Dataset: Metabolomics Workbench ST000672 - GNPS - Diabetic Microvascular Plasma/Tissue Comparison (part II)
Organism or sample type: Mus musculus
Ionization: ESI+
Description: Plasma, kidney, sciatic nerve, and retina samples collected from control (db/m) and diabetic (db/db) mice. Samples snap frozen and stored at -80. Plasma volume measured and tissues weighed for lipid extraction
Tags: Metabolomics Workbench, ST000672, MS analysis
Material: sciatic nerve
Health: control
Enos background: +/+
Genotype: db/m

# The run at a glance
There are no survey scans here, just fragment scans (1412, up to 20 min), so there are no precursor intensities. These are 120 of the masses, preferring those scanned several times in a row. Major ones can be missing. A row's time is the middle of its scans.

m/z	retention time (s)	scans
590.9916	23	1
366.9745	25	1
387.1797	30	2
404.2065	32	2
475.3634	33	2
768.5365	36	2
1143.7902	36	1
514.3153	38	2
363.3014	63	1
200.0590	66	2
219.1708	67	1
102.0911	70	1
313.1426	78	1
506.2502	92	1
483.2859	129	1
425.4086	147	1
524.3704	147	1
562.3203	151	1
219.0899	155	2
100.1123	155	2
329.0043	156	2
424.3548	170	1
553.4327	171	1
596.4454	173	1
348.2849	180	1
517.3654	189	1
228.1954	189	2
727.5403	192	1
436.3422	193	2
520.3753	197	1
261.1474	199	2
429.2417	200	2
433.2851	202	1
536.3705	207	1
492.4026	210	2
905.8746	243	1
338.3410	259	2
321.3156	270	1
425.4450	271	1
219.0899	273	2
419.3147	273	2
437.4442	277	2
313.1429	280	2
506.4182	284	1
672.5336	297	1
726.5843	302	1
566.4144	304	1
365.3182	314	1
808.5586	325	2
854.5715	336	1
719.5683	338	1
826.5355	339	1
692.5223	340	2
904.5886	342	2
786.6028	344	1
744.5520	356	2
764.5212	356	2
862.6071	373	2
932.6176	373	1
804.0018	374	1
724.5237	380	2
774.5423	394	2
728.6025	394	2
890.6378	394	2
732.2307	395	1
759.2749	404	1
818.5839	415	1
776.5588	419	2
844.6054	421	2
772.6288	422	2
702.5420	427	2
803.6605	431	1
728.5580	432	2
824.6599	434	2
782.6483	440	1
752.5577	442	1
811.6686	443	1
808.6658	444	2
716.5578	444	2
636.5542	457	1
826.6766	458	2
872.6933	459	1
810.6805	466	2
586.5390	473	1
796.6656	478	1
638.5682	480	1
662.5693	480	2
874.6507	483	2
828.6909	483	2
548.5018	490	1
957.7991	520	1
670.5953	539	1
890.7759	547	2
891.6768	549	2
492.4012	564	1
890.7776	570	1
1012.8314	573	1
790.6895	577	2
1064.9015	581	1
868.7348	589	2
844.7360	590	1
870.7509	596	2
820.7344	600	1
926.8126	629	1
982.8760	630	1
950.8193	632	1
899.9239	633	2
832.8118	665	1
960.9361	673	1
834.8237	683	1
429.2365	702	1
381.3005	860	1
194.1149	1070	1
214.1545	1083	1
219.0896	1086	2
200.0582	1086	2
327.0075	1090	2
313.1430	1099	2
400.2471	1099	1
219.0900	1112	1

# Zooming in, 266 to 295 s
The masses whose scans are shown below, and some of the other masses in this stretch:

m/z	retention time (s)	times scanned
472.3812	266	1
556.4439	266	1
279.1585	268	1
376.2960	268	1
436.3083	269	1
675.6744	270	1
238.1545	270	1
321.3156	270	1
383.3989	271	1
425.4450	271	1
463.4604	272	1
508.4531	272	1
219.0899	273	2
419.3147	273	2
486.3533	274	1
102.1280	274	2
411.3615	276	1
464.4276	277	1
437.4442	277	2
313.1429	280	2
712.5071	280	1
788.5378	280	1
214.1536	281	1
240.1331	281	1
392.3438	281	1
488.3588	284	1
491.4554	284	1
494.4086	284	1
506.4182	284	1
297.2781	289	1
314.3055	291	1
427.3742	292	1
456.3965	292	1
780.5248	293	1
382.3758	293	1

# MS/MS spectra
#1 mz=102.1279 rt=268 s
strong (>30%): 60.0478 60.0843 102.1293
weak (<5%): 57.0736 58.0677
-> Ion formula probably C6H16N+.

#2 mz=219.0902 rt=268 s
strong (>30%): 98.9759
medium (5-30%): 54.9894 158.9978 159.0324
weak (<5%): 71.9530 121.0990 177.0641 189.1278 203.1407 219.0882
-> Likely metal adduct ion.

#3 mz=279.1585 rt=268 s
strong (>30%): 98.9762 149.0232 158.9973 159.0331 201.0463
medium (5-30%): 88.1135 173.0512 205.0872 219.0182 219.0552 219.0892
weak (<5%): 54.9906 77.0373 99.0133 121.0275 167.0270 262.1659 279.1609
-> Probably not a sample metabolite as such: calcium adduct ion, CaC10H27N2O4+.

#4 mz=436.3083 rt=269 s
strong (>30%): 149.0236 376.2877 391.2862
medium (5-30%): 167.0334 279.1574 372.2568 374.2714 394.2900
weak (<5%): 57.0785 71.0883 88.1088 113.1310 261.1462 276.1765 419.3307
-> Candidate ion formulas, none certain: C22H46NO5S+, score 0.59. Assuming C22H46NO5S+: peaks explained: 391.2862 C21H43O4S+, 376.2877 C20H42NO3S+, 374.2714 C20H40NO3S+, 372.2568 C20H38NO3S+. Precursor loses C2H4O2 to 376.2877.

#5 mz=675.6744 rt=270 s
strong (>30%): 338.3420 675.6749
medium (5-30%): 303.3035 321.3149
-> The ion is C44H87N2O2+.
Fragment ions: 303.3035 C22H39+ | 321.3149 C22H41O+ | 338.3420 C22H44NO+ | 675.6749 precursor

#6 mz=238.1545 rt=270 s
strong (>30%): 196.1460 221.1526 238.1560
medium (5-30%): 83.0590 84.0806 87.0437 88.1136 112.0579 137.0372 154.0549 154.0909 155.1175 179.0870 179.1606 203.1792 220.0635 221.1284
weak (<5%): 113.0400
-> Ion formula probably C12H20N3O2+.

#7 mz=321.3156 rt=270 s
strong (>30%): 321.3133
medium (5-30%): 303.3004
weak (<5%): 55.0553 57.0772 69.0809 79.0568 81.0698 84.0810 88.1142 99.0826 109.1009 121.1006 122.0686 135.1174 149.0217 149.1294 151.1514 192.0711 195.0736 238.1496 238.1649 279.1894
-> Low-mass fragments fit 135.1174 C10H15+, 109.1009 C8H13+, 84.0810 C5H10N+, 81.0698 C6H9+, 55.0553 C4H7+. Often a marker: 84.0810 (lysine or pipecolate immonium); isomers are possible.

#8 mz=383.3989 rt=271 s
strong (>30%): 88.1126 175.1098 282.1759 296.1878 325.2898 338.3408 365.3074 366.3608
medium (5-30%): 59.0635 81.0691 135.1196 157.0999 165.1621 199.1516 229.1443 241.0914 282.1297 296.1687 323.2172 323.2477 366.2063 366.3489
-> Precursor loses C2H7N to 338.3408. Low-mass fragments fit 88.1126 C5H14N+.

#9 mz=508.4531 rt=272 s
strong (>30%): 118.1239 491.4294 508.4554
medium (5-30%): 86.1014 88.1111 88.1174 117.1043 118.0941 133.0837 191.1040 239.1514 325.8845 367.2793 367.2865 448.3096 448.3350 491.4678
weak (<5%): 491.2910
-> Ion formula probably C28H62NO6+. A better scan would help confirm this.
Fragment ions: 491.4294 C28H59O6+ | 508.4554 precursor

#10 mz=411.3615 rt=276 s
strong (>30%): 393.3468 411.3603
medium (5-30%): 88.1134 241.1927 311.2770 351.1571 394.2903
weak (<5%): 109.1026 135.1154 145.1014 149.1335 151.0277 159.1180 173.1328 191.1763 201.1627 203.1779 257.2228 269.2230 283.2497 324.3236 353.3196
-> Ion formula probably C29H47O+.

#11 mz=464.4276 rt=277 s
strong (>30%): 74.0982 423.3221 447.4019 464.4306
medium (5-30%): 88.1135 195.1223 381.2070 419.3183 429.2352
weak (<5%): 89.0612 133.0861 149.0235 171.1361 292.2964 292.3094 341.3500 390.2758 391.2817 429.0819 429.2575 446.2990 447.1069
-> Ion formula probably C26H58NO5+. A better scan would help confirm this.

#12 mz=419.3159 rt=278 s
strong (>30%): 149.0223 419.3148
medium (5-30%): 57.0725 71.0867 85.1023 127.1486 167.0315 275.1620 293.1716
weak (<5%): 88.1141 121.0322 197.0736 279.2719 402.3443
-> Ion formula probably C26H43O4+. This ion alone may not settle the call.

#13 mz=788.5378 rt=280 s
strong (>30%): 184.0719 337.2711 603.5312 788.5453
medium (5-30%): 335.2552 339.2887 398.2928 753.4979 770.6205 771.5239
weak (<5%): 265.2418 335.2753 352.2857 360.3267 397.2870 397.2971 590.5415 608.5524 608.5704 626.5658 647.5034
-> phosphatidylserine; PS 36:2; C42H78NO10P; [M+H]+.
Fragment ions: 339.2887 C21H39O3+ | 398.2928 C22H40NO5+ | 771.5239 C42H76O10P+ | 788.5453 precursor

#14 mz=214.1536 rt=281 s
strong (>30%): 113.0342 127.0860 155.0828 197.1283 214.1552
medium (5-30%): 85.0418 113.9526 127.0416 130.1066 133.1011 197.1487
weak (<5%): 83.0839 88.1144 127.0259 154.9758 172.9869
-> Ion formula probably C10H20N3O2+.
Fragment ions: 113.0342 C4H5N2O2+ | 127.0860 C6H11N2O+ | 155.0828 C7H11N2O2+ | 197.1283 C10H17N2O2+ | 214.1552 precursor

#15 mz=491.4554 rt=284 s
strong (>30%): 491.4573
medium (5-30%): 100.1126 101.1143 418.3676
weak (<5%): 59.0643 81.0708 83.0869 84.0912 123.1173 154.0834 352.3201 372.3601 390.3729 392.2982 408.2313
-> Tentatively CCCCCCCCCCCCCCCCCCC1CC(=O)N(C2CC(C)(C)NC(C)(C)C2)C1=O or a related isomer (C31H58N2O2, [M+H]+).
Fragment ions: 100.1126 C6H14N+ | 123.1173 C9H15+ | 352.3201 C22H42NO2+ | 390.3729 C26H48NO+ | 418.3676 C27H48NO2+ | 491.4573 precursor

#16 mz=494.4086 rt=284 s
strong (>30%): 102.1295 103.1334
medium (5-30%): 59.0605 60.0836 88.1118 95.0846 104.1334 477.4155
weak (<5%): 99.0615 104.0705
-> Low-mass fragments fit 88.1118 C5H14N+, 59.0605 C2H7N2+.

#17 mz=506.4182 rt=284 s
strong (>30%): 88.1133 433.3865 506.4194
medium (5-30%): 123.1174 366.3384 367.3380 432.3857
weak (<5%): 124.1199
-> Low-mass fragments fit 123.1174 C9H15+, 88.1133 C5H14N+.

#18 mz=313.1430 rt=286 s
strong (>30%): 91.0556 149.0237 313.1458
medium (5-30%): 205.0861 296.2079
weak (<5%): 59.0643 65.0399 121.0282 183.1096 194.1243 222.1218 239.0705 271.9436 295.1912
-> Likely Benzyl butyl phthalate, CCCCOC(=O)c1ccccc1C(=O)OCc1ccccc1 or a close isomer (C19H20O4, [M+H]+). Class: Benzene and substituted derivatives. A better scan would help confirm this.
Fragment ions: 149.0237 C8H5O3+ | 205.0861 C12H13O3+ | 239.0705 C15H11O3+ | 313.1458 precursor

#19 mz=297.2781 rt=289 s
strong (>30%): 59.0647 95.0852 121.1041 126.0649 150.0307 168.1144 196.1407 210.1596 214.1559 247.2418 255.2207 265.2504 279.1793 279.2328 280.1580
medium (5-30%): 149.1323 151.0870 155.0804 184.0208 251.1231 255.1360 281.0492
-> Low-mass fragments fit 95.0852 C7H11+.

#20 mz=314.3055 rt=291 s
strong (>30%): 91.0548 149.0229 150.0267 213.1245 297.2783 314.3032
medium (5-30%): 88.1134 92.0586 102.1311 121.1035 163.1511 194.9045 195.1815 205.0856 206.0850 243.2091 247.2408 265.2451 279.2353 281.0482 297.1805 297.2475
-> The ion is C19H40NO2+.

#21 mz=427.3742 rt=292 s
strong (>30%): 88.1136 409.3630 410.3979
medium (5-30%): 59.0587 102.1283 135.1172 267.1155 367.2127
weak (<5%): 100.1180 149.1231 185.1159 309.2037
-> Low-mass fragments fit 135.1172 C10H15+, 102.1283 C6H16N+.

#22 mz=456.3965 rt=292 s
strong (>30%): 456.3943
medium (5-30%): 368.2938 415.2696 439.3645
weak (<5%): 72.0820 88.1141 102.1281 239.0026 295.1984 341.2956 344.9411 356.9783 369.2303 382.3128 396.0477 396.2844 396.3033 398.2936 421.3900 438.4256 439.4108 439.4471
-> Ion formula probably C29H50N3O+. A better scan would help confirm this.

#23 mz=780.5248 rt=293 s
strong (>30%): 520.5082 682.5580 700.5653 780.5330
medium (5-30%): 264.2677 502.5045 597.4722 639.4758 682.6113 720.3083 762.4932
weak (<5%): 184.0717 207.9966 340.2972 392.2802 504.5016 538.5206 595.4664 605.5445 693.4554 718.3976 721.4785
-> Ion C40H78NO11S+, likely [M+H]+ of C40H77NO11S; structure open.
Fragment ions: 264.2677 C18H34N+ | 520.5082 C34H66NO2+ | 538.5206 C34H68NO3+ | 682.5580 C40H76NO7+ | 780.5330 precursor

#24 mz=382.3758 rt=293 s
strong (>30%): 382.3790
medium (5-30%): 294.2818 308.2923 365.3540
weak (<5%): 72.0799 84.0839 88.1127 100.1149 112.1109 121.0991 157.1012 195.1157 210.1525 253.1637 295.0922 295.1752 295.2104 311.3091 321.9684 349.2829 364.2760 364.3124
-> Ion formula probably C23H48N3O+. A better scan would help confirm this.

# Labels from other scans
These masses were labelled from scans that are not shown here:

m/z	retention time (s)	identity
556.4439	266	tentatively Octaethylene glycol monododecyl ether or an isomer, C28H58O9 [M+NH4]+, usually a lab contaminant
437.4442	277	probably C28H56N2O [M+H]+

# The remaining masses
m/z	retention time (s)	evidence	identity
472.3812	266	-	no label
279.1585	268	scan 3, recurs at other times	probably a calcium adduct ion (perhaps background, or a peak's tail)
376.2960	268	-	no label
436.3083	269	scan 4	no label
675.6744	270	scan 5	C44H87N2O2+
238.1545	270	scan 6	tentatively C12H20N3O2+
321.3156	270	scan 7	no label
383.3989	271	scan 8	no label
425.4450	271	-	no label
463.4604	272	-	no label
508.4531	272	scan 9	tentatively C28H62NO6+
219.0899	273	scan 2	probably a metal adduct ion
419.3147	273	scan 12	tentatively C26H43O4+
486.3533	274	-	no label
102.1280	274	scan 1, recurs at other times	tentatively C6H16N+ (perhaps background, or a peak's tail)
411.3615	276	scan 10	tentatively C29H47O+
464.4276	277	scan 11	tentatively C26H58NO5+
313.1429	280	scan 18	likely Benzyl butyl phthalate or an isomer, C19H20O4 [M+H]+, usually a lab contaminant
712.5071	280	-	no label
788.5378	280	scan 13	PS 36:2, C42H78NO10P [M+H]+
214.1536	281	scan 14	tentatively C10H20N3O2+
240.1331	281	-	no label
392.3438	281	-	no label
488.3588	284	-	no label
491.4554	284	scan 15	tentatively CCCCCCCCCCCCCCCCCCC1CC(=O)N(C2CC(C)(C)NC(C)(C)C2)C1=O or an isomer, C31H58N2O2 [M+H]+, usually a lab contaminant
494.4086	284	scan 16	no label
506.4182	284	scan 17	no label
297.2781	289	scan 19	no label
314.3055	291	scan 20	probably C19H40NO2+
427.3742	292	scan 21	no label
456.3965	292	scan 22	tentatively C29H50N3O+
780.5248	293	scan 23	probably C40H77NO11S [M+H]+
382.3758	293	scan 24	tentatively C23H48N3O+